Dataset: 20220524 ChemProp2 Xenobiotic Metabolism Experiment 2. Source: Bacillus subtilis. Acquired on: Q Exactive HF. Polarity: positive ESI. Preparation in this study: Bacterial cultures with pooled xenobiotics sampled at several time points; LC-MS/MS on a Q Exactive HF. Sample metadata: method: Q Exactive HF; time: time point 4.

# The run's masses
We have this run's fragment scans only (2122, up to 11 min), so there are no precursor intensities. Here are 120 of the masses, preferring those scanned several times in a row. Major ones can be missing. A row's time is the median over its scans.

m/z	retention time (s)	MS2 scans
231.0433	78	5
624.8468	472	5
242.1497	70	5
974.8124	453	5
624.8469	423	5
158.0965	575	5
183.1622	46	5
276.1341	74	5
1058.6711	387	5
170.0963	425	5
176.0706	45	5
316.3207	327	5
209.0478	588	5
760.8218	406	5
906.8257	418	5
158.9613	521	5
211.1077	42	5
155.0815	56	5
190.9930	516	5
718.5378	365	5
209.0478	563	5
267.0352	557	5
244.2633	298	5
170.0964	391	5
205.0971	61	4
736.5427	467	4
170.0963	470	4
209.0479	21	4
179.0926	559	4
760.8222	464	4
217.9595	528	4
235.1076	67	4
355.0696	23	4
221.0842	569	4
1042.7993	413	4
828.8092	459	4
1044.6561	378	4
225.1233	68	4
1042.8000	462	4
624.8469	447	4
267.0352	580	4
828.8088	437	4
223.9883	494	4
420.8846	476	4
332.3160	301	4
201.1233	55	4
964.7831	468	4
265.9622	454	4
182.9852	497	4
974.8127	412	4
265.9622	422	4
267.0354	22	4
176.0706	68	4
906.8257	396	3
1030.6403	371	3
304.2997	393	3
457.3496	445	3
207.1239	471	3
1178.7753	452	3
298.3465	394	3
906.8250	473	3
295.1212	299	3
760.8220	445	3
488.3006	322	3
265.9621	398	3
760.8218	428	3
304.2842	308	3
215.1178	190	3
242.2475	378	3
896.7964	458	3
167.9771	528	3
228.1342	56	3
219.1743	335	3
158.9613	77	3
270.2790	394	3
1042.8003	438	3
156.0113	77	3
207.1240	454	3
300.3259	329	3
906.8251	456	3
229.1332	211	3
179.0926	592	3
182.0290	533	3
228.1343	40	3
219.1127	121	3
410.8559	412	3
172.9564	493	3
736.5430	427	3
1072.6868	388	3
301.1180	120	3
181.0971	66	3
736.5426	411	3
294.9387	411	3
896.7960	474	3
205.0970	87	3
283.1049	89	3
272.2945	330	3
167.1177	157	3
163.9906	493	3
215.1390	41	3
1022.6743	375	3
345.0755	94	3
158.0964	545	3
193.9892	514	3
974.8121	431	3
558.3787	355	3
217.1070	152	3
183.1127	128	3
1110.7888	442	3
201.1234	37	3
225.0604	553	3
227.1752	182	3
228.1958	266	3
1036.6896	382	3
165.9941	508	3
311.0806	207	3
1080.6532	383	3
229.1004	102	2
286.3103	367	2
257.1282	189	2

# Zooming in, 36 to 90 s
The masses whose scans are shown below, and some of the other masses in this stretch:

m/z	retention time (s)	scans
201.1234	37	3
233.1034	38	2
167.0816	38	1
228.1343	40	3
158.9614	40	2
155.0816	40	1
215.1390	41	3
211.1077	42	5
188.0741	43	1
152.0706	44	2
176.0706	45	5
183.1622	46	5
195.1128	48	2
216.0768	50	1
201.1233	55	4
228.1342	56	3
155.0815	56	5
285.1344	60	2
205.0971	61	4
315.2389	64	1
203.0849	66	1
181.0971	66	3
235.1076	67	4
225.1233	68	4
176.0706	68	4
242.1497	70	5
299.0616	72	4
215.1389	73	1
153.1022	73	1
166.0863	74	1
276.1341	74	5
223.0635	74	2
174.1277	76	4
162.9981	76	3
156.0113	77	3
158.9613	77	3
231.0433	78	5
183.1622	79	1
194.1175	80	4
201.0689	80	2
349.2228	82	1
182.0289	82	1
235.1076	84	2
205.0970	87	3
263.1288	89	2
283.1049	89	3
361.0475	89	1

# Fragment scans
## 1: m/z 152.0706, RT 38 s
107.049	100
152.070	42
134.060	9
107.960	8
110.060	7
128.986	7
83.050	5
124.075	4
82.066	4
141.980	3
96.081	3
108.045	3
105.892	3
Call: Ion formula C8H10NO2+; adduct and structure open.
Peak formulas, by exact mass:
  83.050 C5H7O+ (C3H3NO lost)
  107.049 C7H7O+ (CH3NO lost)
  110.060 C6H8NO+ (C2H2O lost)
  124.075 C7H10NO+ (CO lost)
  134.060 C8H8NO+ (H2O lost)
  152.070 C8H10NO2+ (precursor)

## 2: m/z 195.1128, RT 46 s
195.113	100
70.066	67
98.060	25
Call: Ion C10H15N2O2+, likely [M+H]+ of C10H14N2O2; structure open.
Peak formulas, by exact mass:
  70.066 C4H8N+
  98.060 C5H8NO+ (C5H7NO lost)
  195.113 C10H15N2O2+ (precursor)
Chance of each structure for C10H14N2O2 [M+H]+:
  35% O=C1C2CCCN2C(=O)C2CCCN12
  4% N-(5-methylfuran-2-yl)pyrrolidine-2-carboxamide, Cc1ccc(NC(=O)C2CCCN2)o1
  61% not listed

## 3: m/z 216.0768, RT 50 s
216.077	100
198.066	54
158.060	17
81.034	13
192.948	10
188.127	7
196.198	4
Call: Ion C11H10N3O2+, likely [M+H]+ of C11H9N3O2; structure open.
Peak formulas, by exact mass:
  81.034 C5H5O+
  158.060 C10H8NO+ (CH2N2O lost)
  198.066 C11H8N3O+ (H2O lost)
  216.077 C11H10N3O2+ (precursor)
Chance of each structure for C11H9N3O2 [M+H]+:
  15% Pirquinozol, O=c1[nH]c2ccccc2c2cc(CO)nn12
  4% O=C(Nc1ccccc1O)c1cccnn1 (in silico)
  3% N-(3-hydroxy-2-pyridinyl)pyridine-3-carboxamide, O=C(Nc1ncccc1O)c1cccnc1
  78% not listed

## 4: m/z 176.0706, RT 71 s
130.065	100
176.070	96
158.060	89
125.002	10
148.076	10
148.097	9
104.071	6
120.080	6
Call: Ion C10H10NO2+, likely [M+H]+ of C10H9NO2; structure open.
Peak formulas, by exact mass:
  120.080 C8H10N+ (C2O2 lost)
  130.065 C9H8N+ (CH2O2 lost)
  148.076 C9H10NO+ (CO lost)
  158.060 C10H8NO+ (H2O lost)
  176.070 C10H10NO2+ (precursor)

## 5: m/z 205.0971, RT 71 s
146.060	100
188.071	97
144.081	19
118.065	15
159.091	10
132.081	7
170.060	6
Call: C11H12N2O2, seen as [M+H]+. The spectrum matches Tryptophan, NC(Cc1c[nH]c2ccccc12)C(=O)O (MSI level 2). The isomer O=C(O)CNCc1c[nH]c2ccccc12 fits about as well.
Peak formulas, by exact mass:
  118.065 C8H8N+ (C3H5NO2 lost)
  132.081 C9H10N+ (C2H3NO2 lost)
  144.081 C10H10N+ (CH3NO2 lost)
  146.060 C9H8NO+ (C2H5NO lost)
  159.091 C10H11N2+ (CH2O2 lost)
  170.060 C11H8NO+ (H2O + NH3 lost)
  188.071 C11H10NO2+ (NH3 lost)

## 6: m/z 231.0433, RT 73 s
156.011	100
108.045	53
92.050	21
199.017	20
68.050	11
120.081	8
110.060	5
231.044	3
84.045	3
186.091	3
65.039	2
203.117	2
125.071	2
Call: [M+H]+ of Asulam (C8H10N2O4S); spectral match. COC(=O)NS(=O)(=O)c1ccc(N)cc1.
Peak formulas, by exact mass:
  65.039 C5H5+
  68.050 C4H6N+
  92.050 C6H6N+ from *c1ccc(N)cc1
  108.045 C6H6NO+
  110.060 C6H8NO+
  156.011 C6H6NO2S+ from *S(=O)(=O)c1ccc(N)cc1
  231.044 C8H11N2O4S+ (precursor)

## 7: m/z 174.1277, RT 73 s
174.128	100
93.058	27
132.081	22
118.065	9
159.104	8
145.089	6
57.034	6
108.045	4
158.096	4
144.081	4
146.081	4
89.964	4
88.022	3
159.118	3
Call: Ion C12H16N+, likely [M+H]+ of C12H15N; structure open.
Peak formulas, by exact mass:
  93.058 C6H7N+•
  118.065 C8H8N+ (C4H8 lost)
  132.081 C9H10N+ (C3H6 lost)
  144.081 C10H10N+ (C2H6 lost)
  145.089 C10H11N+•
  158.096 C11H12N+ (CH4 lost)
  159.104 C11H13N+•
  174.128 C12H16N+ (precursor)
Chance of each structure for C12H15N [M+H]+:
  13% 2,2,4-Trimethyl-1,2-dihydroquinoline, CC1=CC(C)(C)Nc2ccccc21
  6% 2-hept-3-ynylpyridine, CCCC#CCCc1ccccn1
  81% not listed

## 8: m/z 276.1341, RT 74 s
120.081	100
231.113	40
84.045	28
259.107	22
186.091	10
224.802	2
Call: Ion formula C14H18N3O3+; adduct and structure open.
Peak formulas, by exact mass:
  84.045 C4H6NO+
  120.081 C8H10N+
  186.091 C12H12NO+ (C2H6N2O2 lost)
  231.113 C13H15N2O2+ (CH3NO lost)
  259.107 C14H15N2O3+ (NH3 lost)

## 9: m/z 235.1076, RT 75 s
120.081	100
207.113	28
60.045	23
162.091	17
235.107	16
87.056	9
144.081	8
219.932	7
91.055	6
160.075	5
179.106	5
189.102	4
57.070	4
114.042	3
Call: Tentatively CYCLO(-PHE-SER), O=C1NC(Cc2ccccc2)C(=O)NC1CO or a related isomer (C12H14N2O3, [M+H]+).
Peak formulas, by exact mass:
  60.045 C2H6NO+
  87.056 C3H7N2O+
  91.055 C7H7+
  120.081 C8H10N+
  144.081 C10H10N+ (C2H5NO3 lost)
  160.075 C10H10NO+ (C2H5NO2 lost)
  162.091 C10H12NO+ (C2H3NO2 lost)
  179.106 C11H15O2+ (CN2O lost)
  189.102 C11H13N2O+ (CH2O2 lost)
  207.113 C11H15N2O2+ (CO lost)
  235.107 C12H15N2O3+ (precursor)

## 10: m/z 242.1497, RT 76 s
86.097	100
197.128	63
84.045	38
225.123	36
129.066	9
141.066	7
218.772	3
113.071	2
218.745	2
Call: Tentatively CC(C)CC1NC(=O)C(CCC(N)=O)NC1=O or a related isomer (C11H19N3O3, [M+H]+).
Peak formulas, by exact mass:
  84.045 C4H6NO+
  86.097 C5H12N+
  129.066 C5H9N2O2+
  141.066 C6H9N2O2+
  197.128 C10H17N2O2+ (CH3NO lost)
  225.123 C11H17N2O3+ (NH3 lost)

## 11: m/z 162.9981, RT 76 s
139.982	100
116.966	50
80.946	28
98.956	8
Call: Reads as inorganic or metal-containing ion.

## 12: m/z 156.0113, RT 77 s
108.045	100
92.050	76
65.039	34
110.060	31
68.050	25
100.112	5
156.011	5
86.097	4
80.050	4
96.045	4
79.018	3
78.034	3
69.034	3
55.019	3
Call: Ion formula C6H6NO2S+; adduct and structure open. Possibly formed in the source.
Peak formulas, by exact mass:
  65.039 C5H5+ (CHNO2S lost)
  68.050 C4H6N+ (C2O2S lost)
  80.050 C5H6N+ (CO2S lost)
  92.050 C6H6N+ (O2S lost)
  108.045 C6H6NO+ (OS lost)
  156.011 C6H6NO2S+ (precursor)

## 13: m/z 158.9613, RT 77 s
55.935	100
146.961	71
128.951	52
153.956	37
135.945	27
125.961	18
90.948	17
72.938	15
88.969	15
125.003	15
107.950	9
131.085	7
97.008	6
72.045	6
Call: Reads as salt cluster ion.

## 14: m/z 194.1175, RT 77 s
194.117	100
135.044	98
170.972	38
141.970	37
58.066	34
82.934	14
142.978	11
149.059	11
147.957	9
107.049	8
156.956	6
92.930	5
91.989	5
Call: Ion C11H16NO2+, likely [M+H]+ of C11H15NO2; structure open. This scan alone may not settle the call.
Peak formulas, by exact mass:
  58.066 C3H8N+
  107.049 C7H7O+ (C4H9NO lost)
  135.044 C8H7O2+ (C3H9N lost)
  149.059 C9H9O2+ (C2H7N lost)
  194.117 C11H16NO2+ (precursor)

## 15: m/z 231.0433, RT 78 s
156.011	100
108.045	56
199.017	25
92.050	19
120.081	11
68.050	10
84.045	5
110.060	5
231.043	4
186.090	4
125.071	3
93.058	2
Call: C8H10N2O4S, [M+H]+: Asulam or an isomer (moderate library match). COC(=O)NS(=O)(=O)c1ccc(N)cc1.
Peak formulas, by exact mass:
  68.050 C4H6N+
  92.050 C6H6N+
  108.045 C6H6NO+
  110.060 C6H8NO+
  156.011 C6H6NO2S+ (C2H5NO2 lost)
  231.043 C8H11N2O4S+ (precursor)

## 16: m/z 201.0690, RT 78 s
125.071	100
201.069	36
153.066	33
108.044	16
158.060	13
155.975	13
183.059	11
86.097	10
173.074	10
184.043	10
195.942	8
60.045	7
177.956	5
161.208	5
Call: Ion formula C8H13N2O2S+; adduct and structure open.
Peak formulas, by exact mass:
  60.045 C2H6NO+
  86.097 C5H12N+
  108.044 C6H6NO+ (C2H7NOS lost)
  125.071 C6H9N2O+ (C2H4OS lost)
  153.066 C7H9N2O2+ (CH4S lost)
  173.074 C7H13N2OS+ (CO lost)
  183.059 C8H11N2OS+ (H2O lost)
  184.043 C8H10NO2S+ (NH3 lost)
  201.069 C8H13N2O2S+ (precursor)

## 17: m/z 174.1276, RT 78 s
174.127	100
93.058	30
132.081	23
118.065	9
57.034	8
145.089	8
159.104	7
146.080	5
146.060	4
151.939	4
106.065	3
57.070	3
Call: Likely 2,2,4-Trimethyl-1,2-dihydroquinoline, CC1=CC(C)(C)Nc2ccccc21 (C12H15N, [M+H]+).
Peak formulas, by exact mass:
  57.070 C4H9+
  93.058 C6H7N+•
  106.065 C7H8N+ (C5H8 lost)
  118.065 C8H8N+ (C4H8 lost)
  132.081 C9H10N+ (C3H6 lost)
  145.089 C10H11N+•
  159.104 C11H13N+•
  174.127 C12H16N+ (precursor)
Chance of each structure for C12H15N [M+H]+:
  73% 2,2,4-Trimethyl-1,2-dihydroquinoline, CC1=CC(C)(C)Nc2ccccc21
  27% not listed

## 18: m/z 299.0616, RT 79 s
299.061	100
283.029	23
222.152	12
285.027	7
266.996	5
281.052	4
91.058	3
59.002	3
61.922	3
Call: Reads as metal adduct ion.

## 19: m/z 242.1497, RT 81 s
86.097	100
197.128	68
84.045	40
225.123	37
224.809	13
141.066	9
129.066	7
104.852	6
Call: Tentatively CC(C)CC1NC(=O)C(CCC(N)=O)NC1=O or a related isomer (C11H19N3O3, [M+H]+).
Peak formulas, by exact mass:
  84.045 C4H6NO+
  86.097 C5H12N+
  129.066 C5H9N2O2+
  141.066 C6H9N2O2+
  197.128 C10H17N2O2+ (CH3NO lost)
  225.123 C11H17N2O3+ (NH3 lost)

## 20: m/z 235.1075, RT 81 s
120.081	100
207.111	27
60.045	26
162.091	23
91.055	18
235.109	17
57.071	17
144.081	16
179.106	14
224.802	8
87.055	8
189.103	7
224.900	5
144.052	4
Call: Tentatively CYCLO(-PHE-SER), O=C1NC(Cc2ccccc2)C(=O)NC1CO or a related isomer (C12H14N2O3, [M+H]+).
Peak formulas, by exact mass:
  57.071 C4H9+
  60.045 C2H6NO+
  87.055 C3H7N2O+
  91.055 C7H7+
  120.081 C8H10N+
  144.081 C10H10N+ (C2H5NO3 lost)
  162.091 C10H12NO+ (C2H3NO2 lost)
  179.106 C11H15O2+ (CN2O lost)
  189.103 C11H13N2O+ (CH2O2 lost)
  235.109 C12H15N2O3+ (precursor)

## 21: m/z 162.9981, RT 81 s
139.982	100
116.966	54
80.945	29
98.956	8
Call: Reads as inorganic or metal-containing ion.

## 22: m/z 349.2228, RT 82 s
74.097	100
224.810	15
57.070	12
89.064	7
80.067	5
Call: Formula candidates: C18H29N4O3+, score 0.08. Small ions: 74.097 C4H12N+.

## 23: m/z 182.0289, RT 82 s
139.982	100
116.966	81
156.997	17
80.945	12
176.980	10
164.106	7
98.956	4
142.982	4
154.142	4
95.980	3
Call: Reads as inorganic or metal-containing ion.

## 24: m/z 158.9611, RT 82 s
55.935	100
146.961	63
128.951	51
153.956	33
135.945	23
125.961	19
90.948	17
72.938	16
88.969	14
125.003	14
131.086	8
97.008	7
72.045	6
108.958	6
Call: Reads as inorganic or metal-containing ion.

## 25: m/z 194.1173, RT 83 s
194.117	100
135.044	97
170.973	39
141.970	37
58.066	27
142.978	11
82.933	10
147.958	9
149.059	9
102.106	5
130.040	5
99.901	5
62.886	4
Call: Ion C11H16NO2+, likely [M+H]+ of C11H15NO2; structure open. This scan alone may not settle the call.
Peak formulas, by exact mass:
  58.066 C3H8N+
  135.044 C8H7O2+ (C3H9N lost)
  149.059 C9H9O2+ (C2H7N lost)
  194.117 C11H16NO2+ (precursor)
Chance of each structure for C11H15NO2 [M+H]+:
  14% 3,4-Methylenedioxy-N-methylamphetamine (MDMA), CNC(C)Cc1ccc2c(c1)OCO2
  86% not listed

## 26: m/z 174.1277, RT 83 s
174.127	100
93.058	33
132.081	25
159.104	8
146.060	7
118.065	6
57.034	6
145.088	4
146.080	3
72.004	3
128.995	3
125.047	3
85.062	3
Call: Likely 2,2,4-Trimethyl-1,2-dihydroquinoline, CC1=CC(C)(C)Nc2ccccc21 (C12H15N, [M+H]+).
Peak formulas, by exact mass:
  93.058 C6H7N+•
  118.065 C8H8N+ (C4H8 lost)
  132.081 C9H10N+ (C3H6 lost)
  145.088 C10H11N+•
  159.104 C11H13N+•
  174.127 C12H16N+ (precursor)
Chance of each structure for C12H15N [M+H]+:
  71% 2,2,4-Trimethyl-1,2-dihydroquinoline, CC1=CC(C)(C)Nc2ccccc21
  29% not listed

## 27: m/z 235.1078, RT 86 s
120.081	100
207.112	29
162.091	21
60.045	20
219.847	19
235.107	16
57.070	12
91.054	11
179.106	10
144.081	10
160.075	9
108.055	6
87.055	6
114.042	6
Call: Tentatively CYCLO(-PHE-SER), O=C1NC(Cc2ccccc2)C(=O)NC1CO or a related isomer (C12H14N2O3, [M+H]+).
Peak formulas, by exact mass:
  57.070 C4H9+
  60.045 C2H6NO+
  87.055 C3H7N2O+
  91.054 C7H7+
  120.081 C8H10N+
  144.081 C10H10N+ (C2H5NO3 lost)
  160.075 C10H10NO+ (C2H5NO2 lost)
  162.091 C10H12NO+ (C2H3NO2 lost)
  179.106 C11H15O2+ (CN2O lost)
  207.112 C11H15N2O2+ (CO lost)
  235.107 C12H15N2O3+ (precursor)

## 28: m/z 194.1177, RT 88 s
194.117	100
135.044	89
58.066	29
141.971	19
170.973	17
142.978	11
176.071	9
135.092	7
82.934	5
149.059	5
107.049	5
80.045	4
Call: Ion C11H16NO2+, likely [M+H]+ of C11H15NO2; structure open. This scan alone may not settle the call.
Peak formulas, by exact mass:
  58.066 C3H8N+
  107.049 C7H7O+ (C4H9NO lost)
  135.044 C8H7O2+ (C3H9N lost)
  149.059 C9H9O2+ (C2H7N lost)
  194.117 C11H16NO2+ (precursor)

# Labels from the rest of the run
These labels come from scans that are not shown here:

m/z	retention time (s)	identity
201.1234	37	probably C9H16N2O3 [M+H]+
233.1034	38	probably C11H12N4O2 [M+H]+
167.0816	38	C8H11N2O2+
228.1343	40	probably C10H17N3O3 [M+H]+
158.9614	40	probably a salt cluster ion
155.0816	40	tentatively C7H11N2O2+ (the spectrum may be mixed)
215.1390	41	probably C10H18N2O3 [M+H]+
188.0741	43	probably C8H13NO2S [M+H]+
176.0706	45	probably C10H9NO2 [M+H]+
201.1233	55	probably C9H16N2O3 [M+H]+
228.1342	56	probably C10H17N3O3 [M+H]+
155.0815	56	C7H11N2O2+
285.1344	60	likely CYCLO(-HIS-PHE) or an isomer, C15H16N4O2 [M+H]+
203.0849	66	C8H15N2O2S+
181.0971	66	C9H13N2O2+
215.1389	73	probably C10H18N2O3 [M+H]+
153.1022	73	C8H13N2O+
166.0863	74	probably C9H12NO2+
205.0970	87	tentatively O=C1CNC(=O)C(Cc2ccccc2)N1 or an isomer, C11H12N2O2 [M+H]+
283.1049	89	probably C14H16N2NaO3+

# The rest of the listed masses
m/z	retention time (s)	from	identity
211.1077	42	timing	probably [M+H-NH3]+ of the molecule that gives 228.1343 (C10H17N3O3)
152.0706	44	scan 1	C8H10NO2+
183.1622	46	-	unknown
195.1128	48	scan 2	probably C10H14N2O2 [M+H]+
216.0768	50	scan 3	probably C11H9N3O2 [M+H]+
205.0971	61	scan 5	putatively Tryptophan or an isomer, C11H12N2O2 [M+H]+
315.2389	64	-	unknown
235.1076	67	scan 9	tentatively CYCLO(-PHE-SER) or an isomer, C12H14N2O3 [M+H]+
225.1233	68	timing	probably [M+H-NH3]+ of the molecule that gives 242.1497 (tentatively CC(C)CC1NC(=O)C(CCC(N)=O)NC1=O or an isomer)
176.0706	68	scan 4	probably C10H9NO2 [M+H]+
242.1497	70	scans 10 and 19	tentatively CC(C)CC1NC(=O)C(CCC(N)=O)NC1=O or an isomer, C11H19N3O3 [M+H]+
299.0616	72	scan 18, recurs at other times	probably a metal adduct ion (perhaps background, or a peak's tail)
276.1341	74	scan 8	C14H18N3O3+
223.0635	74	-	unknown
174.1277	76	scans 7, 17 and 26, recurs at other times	likely 2,2,4-Trimethyl-1,2-dihydroquinoline, C12H15N [M+H]+, usually a lab contaminant (perhaps background, or a peak's tail)
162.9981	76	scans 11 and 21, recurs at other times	probably an inorganic or metal-containing ion (perhaps background, or a peak's tail)
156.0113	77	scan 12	C6H6NO2S+
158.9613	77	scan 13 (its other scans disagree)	probably a salt cluster ion
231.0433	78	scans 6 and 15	putatively Asulam, C8H10N2O4S [M+H]+
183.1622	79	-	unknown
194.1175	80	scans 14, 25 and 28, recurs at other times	probably C11H15NO2 [M+H]+ (perhaps background, or a peak's tail)
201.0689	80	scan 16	C8H13N2O2S+
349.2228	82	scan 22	unknown
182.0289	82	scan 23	probably an inorganic or metal-containing ion
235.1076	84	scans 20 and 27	tentatively CYCLO(-PHE-SER) or an isomer, C12H14N2O3 [M+H]+
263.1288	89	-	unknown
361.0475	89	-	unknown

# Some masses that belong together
- At 40 s, 2 masses probably come from one molecule, C10H17N3O3: 228.1343 [M+H]+ and 211.1077 [M+H-NH3]+.
- At 70 s, 2 masses probably come from one molecule, tentatively CC(C)CC1NC(=O)C(CCC(N)=O)NC1=O or an isomer (C11H19N3O3): 242.1497 [M+H]+ and 225.1233 [M+H-NH3]+.